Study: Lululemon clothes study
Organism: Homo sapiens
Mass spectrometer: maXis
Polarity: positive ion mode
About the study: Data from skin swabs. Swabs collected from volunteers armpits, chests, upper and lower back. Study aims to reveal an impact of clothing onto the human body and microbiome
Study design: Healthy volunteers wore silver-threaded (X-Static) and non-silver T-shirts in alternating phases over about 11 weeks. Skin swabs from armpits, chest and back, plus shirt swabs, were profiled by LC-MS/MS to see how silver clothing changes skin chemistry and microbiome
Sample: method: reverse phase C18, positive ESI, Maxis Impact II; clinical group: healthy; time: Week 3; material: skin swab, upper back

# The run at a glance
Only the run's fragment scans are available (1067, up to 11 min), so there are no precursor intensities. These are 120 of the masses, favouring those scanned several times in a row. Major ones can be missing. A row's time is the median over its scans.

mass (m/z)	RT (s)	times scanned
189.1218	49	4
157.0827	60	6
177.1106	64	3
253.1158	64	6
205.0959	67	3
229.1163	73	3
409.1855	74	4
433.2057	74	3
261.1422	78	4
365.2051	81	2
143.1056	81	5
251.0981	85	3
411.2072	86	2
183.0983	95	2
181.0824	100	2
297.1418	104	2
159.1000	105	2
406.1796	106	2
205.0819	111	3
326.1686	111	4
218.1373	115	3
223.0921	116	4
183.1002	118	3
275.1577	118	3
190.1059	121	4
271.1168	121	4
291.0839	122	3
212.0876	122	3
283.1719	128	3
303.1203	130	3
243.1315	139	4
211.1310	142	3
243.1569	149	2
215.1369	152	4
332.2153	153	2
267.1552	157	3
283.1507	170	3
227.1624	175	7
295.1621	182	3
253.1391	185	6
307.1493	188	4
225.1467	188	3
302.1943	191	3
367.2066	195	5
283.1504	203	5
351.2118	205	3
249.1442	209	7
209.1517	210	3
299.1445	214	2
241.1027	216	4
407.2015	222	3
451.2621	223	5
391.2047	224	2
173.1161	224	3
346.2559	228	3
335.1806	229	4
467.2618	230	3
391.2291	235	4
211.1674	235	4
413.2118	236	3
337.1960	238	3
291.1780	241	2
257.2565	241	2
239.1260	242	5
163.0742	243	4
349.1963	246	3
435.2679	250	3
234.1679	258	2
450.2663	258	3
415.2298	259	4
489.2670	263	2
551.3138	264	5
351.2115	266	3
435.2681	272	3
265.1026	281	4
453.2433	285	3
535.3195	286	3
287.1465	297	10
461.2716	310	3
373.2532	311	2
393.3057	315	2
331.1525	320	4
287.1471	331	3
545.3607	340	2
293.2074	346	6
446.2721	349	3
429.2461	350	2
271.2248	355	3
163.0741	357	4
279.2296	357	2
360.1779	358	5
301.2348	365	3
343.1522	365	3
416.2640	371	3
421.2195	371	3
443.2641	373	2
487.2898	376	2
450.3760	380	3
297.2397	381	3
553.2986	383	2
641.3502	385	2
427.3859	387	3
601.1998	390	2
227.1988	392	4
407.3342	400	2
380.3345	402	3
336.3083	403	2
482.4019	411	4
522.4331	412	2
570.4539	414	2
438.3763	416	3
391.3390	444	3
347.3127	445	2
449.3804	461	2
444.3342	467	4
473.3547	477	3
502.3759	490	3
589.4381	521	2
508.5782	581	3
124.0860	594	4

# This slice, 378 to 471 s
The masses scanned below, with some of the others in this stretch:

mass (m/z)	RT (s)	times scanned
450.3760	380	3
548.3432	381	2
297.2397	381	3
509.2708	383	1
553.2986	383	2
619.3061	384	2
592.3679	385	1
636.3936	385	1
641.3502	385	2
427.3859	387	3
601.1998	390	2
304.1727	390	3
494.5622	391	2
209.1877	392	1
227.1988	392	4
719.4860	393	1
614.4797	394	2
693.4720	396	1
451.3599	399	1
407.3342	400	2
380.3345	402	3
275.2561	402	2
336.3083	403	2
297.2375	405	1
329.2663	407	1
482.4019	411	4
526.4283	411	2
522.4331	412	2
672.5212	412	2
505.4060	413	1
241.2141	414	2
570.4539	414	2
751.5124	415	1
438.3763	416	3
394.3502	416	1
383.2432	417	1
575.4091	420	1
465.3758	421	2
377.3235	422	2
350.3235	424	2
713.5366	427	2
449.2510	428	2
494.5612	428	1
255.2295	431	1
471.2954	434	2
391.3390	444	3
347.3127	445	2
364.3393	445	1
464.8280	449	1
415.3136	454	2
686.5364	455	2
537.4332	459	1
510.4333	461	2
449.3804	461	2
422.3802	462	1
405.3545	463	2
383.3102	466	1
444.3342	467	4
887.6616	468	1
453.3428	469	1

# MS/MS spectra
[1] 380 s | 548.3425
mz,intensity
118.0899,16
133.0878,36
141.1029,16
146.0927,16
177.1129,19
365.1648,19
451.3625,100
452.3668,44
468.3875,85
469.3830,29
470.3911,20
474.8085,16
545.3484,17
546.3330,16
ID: Tentative composition C24H54NO10S+. This scan alone may not settle the call.

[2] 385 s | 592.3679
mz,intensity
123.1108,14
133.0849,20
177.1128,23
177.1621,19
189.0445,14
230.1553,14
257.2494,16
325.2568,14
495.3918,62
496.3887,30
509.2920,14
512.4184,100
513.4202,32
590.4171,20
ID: Tentative composition C26H58NO11S+. This scan alone may not settle the call. Confidence 0.57.
Annotated peaks: 133.0849 C6H13O3+; 177.1128 C8H17O4+; 177.1621 C13H21+; 257.2494 C16H33O2+; 325.2568 C20H37OS+; 495.3918 C26H55O8+ (loss of H3NO3S); 496.3887 C25H54NO8+ (loss of CH4O3S)

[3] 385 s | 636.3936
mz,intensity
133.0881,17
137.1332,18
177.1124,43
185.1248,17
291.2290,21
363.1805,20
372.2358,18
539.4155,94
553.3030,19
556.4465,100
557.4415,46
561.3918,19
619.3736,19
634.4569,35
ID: C28H62NO12S+; most likely C28H58O12S as [M+NH4]+. No structure assigned. This scan alone may not settle the call. Confidence 0.79.
Ranked candidates for C28H58O12S [M+NH4]+: CCCCCCCCCCCCOCCOCCOCCOCCOCCOCCOCCOCCOS(=O)(=O)O, p=37%; not listed, p=63%
Annotated peaks: 137.1332 C10H17+; 177.1124 C8H17O4+; 291.2290 C19H31O2+; 539.4155 C28H59O9+ (loss of H3NO3S); 619.3736 C28H59O12S+ (loss of NH3)

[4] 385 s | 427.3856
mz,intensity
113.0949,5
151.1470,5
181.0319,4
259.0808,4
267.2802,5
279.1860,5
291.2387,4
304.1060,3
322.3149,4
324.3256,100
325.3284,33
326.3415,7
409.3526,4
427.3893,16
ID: Tentatively carboxymethyl-dimethyl-[3-(octadecanoylamino)propyl]azanium, CCCCCCCCCCCCCCCCCC(=O)NCCC[N+](C)(C)CC(=O)[O-] or a related isomer (C25H50N2O3, [M+H]+). This scan alone may not settle the call. Confidence 0.55.
Annotated peaks: 113.0949 C7H13O+; 151.1470 C11H19+; 267.2802 C17H35N2+; 324.3256 C21H42NO+; 326.3415 C21H44NO+; 427.3893 C25H51N2O3+ (precursor)

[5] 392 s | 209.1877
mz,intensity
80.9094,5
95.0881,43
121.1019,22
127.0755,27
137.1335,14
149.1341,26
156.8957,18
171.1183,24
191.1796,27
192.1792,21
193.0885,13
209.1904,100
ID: The ion is C14H25O+. This scan alone may not settle the call.

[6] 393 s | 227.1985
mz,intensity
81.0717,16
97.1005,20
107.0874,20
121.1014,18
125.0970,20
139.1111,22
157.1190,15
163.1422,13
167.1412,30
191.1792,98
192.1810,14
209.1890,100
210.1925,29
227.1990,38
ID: Tentatively delta-Tetradecalactone, CCCCCCCCCC1CCCC(=O)O1 or a related isomer (C14H26O2, [M+H]+). Confidence 0.51.
Ranked candidates for C14H26O2 [M+H]+: delta-Tetradecalactone, CCCCCCCCCC1CCCC(=O)O1, p=36%; gamma-Tetradecalactone, CCCCCCCCCCC1CCC(=O)O1, p=7%; 8-heptyloxocan-2-one, CCCCCCCC1CCCCCC(=O)O1, p=4%; not listed, p=53%
Annotated peaks: 81.0717 C6H9+; 97.1005 C7H13+; 107.0874 C8H11+; 121.1014 C9H13+; 125.0970 C8H13O+; 139.1111 C9H15O+ (loss of C5H12O); 167.1412 C11H19O+ (loss of C3H8O); 191.1792 C14H23+ (loss of 2 H2O); 209.1890 C14H25O+ (loss of H2O); 227.1990 C14H27O2+ (precursor)

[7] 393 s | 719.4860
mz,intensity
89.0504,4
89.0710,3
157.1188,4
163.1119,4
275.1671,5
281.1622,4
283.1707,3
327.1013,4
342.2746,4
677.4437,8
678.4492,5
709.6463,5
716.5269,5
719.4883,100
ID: Tentative composition C36H72NaO12+. Another ion of the same compound would help confirm this.

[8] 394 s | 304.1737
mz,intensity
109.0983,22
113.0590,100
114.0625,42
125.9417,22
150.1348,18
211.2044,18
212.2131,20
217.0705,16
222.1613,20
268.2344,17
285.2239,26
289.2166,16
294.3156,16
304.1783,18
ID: Tentative composition C14H26NO6+. This scan alone may not settle the call. Much of the strong signal is not assigned to this ion.

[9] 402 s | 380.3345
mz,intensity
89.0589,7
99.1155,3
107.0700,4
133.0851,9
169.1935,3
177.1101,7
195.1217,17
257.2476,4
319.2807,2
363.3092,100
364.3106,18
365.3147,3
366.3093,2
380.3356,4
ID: [M+NH4]+ of C20H42O5; probably 3,6,9,12-Tetraoxatetracosan-1-ol, CCCCCCCCCCCCOCCOCCOCCOCCO or a near isomer. Confidence 0.83.
Annotated peaks: 107.0700 C4H11O3+; 195.1217 C8H19O5+; 363.3092 C20H43O5+ (loss of NH3); 380.3356 C20H46NO5+ (precursor)

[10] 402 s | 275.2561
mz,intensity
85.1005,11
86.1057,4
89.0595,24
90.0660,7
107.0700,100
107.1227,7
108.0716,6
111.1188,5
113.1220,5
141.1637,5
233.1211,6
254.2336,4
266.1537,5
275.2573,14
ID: C16H35O3+; most likely C16H34O3 as [M+H]+. No structure assigned. This scan alone may not settle the call. Confidence 0.79.
Ranked candidates for C16H34O3 [M+H]+: 2-(2-dodecoxyethoxy)ethanol, CCCCCCCCCCCCOCCOCCO, p=32%; not listed, p=68%
Annotated peaks: 85.1005 C6H13+; 107.0700 C4H11O3+; 111.1188 C8H15+; 141.1637 C10H21+; 275.2573 C16H35O3+ (precursor)

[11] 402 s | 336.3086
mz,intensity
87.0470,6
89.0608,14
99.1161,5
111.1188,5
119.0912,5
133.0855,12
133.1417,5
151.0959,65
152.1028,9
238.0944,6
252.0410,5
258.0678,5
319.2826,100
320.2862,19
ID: [M+NH4]+ of C18H38O4; probably Triethylene Glycol Monododecyl Ether, CCCCCCCCCCCCOCCOCCOCCO or a near isomer. This scan alone may not settle the call. Confidence 0.75.
Annotated peaks: 99.1161 C7H15+; 111.1188 C8H15+; 151.0959 C6H15O4+; 319.2826 C18H39O4+ (loss of NH3)

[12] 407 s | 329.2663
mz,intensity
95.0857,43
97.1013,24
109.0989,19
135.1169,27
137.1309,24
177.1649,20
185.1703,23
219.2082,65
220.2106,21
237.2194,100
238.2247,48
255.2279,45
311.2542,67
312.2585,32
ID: The ion is C19H37O4+. This scan alone may not settle the call. Much of the strong signal is not assigned to this ion.

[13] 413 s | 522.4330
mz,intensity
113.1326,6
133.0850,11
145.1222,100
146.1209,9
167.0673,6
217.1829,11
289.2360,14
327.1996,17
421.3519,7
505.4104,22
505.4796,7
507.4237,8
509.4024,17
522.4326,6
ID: [M+NH4]+ of C28H56O7; best candidate, uncertain: 1,6,11,16,21,26,31-heptaoxacyclopentatriacontane, C1CCOCCCCOCCCCOCCCCOCCCCOCCCCOCCCCOC1. This scan alone may not settle the call. Confidence 0.58.
Ranked candidates for C28H56O7 [M+NH4]+: 1,6,11,16,21,26,31-heptaoxacyclopentatriacontane, C1CCOCCCCOCCCCOCCCCOCCCCOCCCCOCCCCOC1, p=58%; not listed, p=42%
Annotated peaks: 113.1326 C8H17+; 145.1222 C8H17O2+; 289.2360 C16H33O4+; 421.3519 C23H49O6+; 505.4104 C28H57O7+ (loss of NH3); 522.4326 C28H60NO7+ (precursor)

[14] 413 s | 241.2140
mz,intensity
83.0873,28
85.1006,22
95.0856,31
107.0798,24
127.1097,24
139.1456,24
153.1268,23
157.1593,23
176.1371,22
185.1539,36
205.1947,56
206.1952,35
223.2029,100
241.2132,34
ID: Tentative composition C15H29O2+.

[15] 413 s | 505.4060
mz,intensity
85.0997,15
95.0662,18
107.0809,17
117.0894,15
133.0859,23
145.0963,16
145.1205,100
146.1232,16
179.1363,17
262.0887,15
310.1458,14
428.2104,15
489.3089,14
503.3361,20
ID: Elutes with scan 13, and the two masses fit one molecule, C28H56O7, as [M+NH4]+ there and [M+H]+ here. That would make the ion C28H57O7+.

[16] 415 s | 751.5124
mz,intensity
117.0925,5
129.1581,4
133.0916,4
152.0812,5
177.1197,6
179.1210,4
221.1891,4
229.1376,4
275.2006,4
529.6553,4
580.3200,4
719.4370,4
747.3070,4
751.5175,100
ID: Tentative composition C37H76NaO13+. Another ion of the same compound would help confirm this.

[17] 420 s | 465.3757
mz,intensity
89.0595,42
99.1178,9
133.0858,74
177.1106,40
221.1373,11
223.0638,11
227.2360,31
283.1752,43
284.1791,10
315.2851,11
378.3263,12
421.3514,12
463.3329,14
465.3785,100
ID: Tentative composition C25H53O7+. Confidence 0.58.
Ranked candidates for C25H52O7 [M+H]+: CCCCCCCCCCCCCOCCOCCOCCOCCOCCOCCO, p=38%; CCCCCCCOCCOCCOCCOCCOCCOCCOCCCCCC, p=3%; not listed, p=59%
Annotated peaks: 99.1178 C7H15+; 227.2360 C15H31O+; 283.1752 C12H27O7+; 421.3514 C23H49O6+ (loss of C2H4O); 465.3785 C25H53O7+ (precursor)

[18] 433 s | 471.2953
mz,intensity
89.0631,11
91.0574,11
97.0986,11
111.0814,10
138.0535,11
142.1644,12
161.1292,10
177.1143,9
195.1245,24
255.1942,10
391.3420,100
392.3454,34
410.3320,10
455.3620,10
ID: Tentative composition C22H47O8S+. This scan alone may not settle the call. Confidence 0.52.
Annotated peaks: 91.0574 C4H11S+; 111.0814 C7H11O+; 177.1143 C8H17O4+; 195.1245 C8H19O5+; 255.1942 C15H27O3+; 391.3420 C22H47O5+ (loss of SO3)

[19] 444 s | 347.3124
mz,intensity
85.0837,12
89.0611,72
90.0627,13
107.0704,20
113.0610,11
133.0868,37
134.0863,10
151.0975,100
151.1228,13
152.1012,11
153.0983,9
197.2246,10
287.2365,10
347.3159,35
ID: C20H43O4+; most likely C20H42O4 as [M+H]+. No structure assigned. This scan alone may not settle the call. Confidence 0.86.
Ranked candidates for C20H42O4 [M+H]+: 2-[2-(2-tetradecoxyethoxy)ethoxy]ethanol, CCCCCCCCCCCCCCOCCOCCOCCO, p=31%; 2-[2-(2-tetradecan-5-yloxyethoxy)ethoxy]ethanol, CCCCCCCCCC(CCCC)OCCOCCOCCO, p=3%; 2-[2-(2-tetradecan-7-yloxyethoxy)ethoxy]ethanol, CCCCCCCC(CCCCCC)OCCOCCOCCO, p=3%; not listed, p=63%
Annotated peaks: 107.0704 C4H11O3+; 113.0610 C6H9O2+; 151.0975 C6H15O4+; 197.2246 C14H29+; 347.3159 C20H43O4+ (precursor)

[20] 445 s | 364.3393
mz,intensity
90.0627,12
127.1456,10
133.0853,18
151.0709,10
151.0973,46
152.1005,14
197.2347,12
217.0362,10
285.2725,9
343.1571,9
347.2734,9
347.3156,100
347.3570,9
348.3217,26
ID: Elutes with scan 19, and together they fit one molecule, C20H42O4, as [M+H]+ there and [M+NH4]+ here. That would make the ion C20H46NO4+.
Annotated peaks: 151.0973 C6H15O4+; 347.3156 C20H43O4+ (loss of NH3)

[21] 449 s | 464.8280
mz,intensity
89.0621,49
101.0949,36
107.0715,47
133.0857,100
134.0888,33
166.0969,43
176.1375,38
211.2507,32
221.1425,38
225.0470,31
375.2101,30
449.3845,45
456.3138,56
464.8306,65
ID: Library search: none. No confident formula.

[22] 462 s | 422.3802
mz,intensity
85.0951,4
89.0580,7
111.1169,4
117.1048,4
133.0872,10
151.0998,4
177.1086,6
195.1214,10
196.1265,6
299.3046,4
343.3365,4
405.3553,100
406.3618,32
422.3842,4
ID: Tentatively 2-[2-[2-(2-pentadecoxyethoxy)ethoxy]ethoxy]ethanol, CCCCCCCCCCCCCCCOCCOCCOCCOCCO or a related isomer (C23H48O5, [M+NH4]+). Confidence 0.61.
Annotated peaks: 111.1169 C8H15+; 195.1214 C8H19O5+; 405.3553 C23H49O5+ (loss of NH3); 422.3842 C23H52NO5+ (precursor)

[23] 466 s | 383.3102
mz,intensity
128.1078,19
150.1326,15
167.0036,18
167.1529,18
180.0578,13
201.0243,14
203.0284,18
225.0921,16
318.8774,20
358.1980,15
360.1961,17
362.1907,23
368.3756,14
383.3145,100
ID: Tentative composition C21H44NaO4+. Another ion of the same compound would help confirm this. Much of the strong signal is not assigned to this ion.

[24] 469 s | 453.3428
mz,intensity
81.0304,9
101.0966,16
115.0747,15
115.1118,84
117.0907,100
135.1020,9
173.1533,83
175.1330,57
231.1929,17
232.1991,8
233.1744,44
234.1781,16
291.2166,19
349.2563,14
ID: Tentative composition C23H49O8+. Confidence 0.59.
Ranked candidates for C23H48O8 [M+H]+: CCOC(C)COC(C)COC(C)COC(C)COC(C)COC(C)COC(C)CO, p=7%; CCOCC(C)OCC(C)OCC(C)OCC(C)OCC(C)OCC(C)OCC(C)O, p=7%; not listed, p=86%
Annotated peaks: 101.0966 C6H13O+; 115.0747 C6H11O2+; 115.1118 C7H15O+; 117.0907 C6H13O2+; 135.1020 C6H15O3+; 173.1533 C10H21O2+; 175.1330 C9H19O3+; 231.1929 C13H27O3+; 233.1744 C12H25O4+; 291.2166 C15H31O5+; 349.2563 C18H37O6+

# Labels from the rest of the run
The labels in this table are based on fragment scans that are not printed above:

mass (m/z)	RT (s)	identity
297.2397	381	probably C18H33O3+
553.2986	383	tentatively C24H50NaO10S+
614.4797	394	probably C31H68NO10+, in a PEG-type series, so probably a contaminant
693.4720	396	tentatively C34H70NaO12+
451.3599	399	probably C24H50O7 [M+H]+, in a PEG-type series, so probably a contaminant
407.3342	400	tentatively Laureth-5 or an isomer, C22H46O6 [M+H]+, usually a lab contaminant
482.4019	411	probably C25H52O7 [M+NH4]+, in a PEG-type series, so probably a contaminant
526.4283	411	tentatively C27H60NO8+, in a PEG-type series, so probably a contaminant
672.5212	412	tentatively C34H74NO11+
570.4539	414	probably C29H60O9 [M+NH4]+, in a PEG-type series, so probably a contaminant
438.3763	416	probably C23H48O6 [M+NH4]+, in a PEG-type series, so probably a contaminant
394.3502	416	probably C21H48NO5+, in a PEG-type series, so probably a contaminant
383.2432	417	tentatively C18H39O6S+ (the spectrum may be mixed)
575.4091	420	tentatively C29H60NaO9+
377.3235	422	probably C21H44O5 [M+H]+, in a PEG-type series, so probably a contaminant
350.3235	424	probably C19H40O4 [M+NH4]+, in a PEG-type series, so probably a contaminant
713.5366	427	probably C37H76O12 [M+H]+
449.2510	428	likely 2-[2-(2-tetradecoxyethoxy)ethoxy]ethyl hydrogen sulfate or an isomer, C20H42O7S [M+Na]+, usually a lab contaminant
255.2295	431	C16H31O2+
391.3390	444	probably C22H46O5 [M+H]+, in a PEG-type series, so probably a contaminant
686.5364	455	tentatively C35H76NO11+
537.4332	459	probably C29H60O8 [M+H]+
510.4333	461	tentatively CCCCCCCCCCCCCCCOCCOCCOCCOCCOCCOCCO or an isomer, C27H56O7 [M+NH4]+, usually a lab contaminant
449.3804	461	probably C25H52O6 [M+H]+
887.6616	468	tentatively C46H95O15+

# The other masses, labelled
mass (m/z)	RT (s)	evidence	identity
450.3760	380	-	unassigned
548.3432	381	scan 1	tentatively C24H54NO10S+, in a PEG-type series, so probably a contaminant
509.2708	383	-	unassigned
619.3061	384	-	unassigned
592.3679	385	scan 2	tentatively C26H58NO11S+, in a PEG-type series, so probably a contaminant
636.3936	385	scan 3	probably C28H58O12S [M+NH4]+, in a PEG-type series, so probably a contaminant
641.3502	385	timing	probably [M+Na]+ of the molecule that gives 636.3936 (C28H58O12S), in a PEG-type series, so probably a contaminant
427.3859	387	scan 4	tentatively carboxymethyl-dimethyl-[3-(octadecanoylamino)propyl]azanium or an isomer, C25H50N2O3 [M+H]+, usually a lab contaminant
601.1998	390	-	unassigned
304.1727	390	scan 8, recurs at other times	tentatively C14H26NO6+ (the spectrum may be mixed) (perhaps background, or a peak's tail)
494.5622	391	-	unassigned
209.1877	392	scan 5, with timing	probably [M+H-H2O]+ of the molecule that gives 227.1988 (tentatively delta-Tetradecalactone or an isomer)
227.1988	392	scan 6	tentatively delta-Tetradecalactone or an isomer, C14H26O2 [M+H]+
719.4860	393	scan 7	tentatively C36H72NaO12+
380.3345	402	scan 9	likely 3,6,9,12-Tetraoxatetracosan-1-ol or an isomer, C20H42O5 [M+NH4]+, usually a lab contaminant
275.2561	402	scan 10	probably C16H34O3 [M+H]+, in a PEG-type series, so probably a contaminant
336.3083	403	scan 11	likely Triethylene Glycol Monododecyl Ether or an isomer, C18H38O4 [M+NH4]+, usually a lab contaminant
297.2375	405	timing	probably [M+Na]+ of the molecule that gives 275.2561 (C16H34O3), in a PEG-type series, so probably a contaminant
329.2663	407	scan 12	probably C19H37O4+ (the spectrum may be mixed)
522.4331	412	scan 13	tentatively 1,6,11,16,21,26,31-heptaoxacyclopentatriacontane, C28H56O7 [M+NH4]+, usually a lab contaminant
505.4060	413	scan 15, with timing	probably [M+H]+ of the molecule that gives 522.4331 (C28H56O7), usually a lab contaminant
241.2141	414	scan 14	tentatively C15H29O2+
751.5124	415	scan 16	tentatively C37H76NaO13+
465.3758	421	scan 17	tentatively C25H53O7+, in a PEG-type series, so probably a contaminant
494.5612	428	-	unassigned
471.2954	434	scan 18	tentatively C22H47O8S+
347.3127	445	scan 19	probably C20H42O4 [M+H]+, in a PEG-type series, so probably a contaminant
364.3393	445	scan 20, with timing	probably [M+NH4]+ of the molecule that gives 347.3127 (C20H42O4), in a PEG-type series, so probably a contaminant
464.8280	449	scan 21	unassigned
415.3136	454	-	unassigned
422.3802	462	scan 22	tentatively 2-[2-[2-(2-pentadecoxyethoxy)ethoxy]ethoxy]ethanol or an isomer, C23H48O5 [M+NH4]+, usually a lab contaminant
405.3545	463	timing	probably [M+H]+ of the molecule that gives 422.3802 (C23H48O5), usually a lab contaminant
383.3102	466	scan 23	tentatively C21H44NaO4+ (the spectrum may be mixed)
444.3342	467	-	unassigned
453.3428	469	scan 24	tentatively C23H49O8+

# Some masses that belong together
- At 385 s, 2 masses probably come from one molecule, C28H58O12S, in a PEG-type series, so probably a contaminant: 636.3936 [M+NH4]+ and 641.3502 [M+Na]+.
- At 392 s, 2 masses probably come from one molecule, tentatively delta-Tetradecalactone or an isomer (C14H26O2): 227.1988 [M+H]+ and 209.1877 [M+H-H2O]+.
- At 402 s, 2 masses probably come from one molecule, C16H34O3, in a PEG-type series, so probably a contaminant: 275.2561 [M+H]+ and 297.2375 [M+Na]+.
- At 412 s, 2 masses probably come from one molecule, tentatively 1,6,11,16,21,26,31-heptaoxacyclopentatriacontane (C28H56O7), usually a lab contaminant: 522.4331 [M+NH4]+ and 505.4060 [M+H]+.
- At 445 s, 2 masses probably come from one molecule, C20H42O4, in a PEG-type series, so probably a contaminant: 347.3127 [M+H]+ and 364.3393 [M+NH4]+.
- At 462 s, 2 masses probably come from one molecule, tentatively 2-[2-[2-(2-pentadecoxyethoxy)ethoxy]ethoxy]ethanol or an isomer (C23H48O5), usually a lab contaminant: 422.3802 [M+NH4]+ and 405.3545 [M+H]+.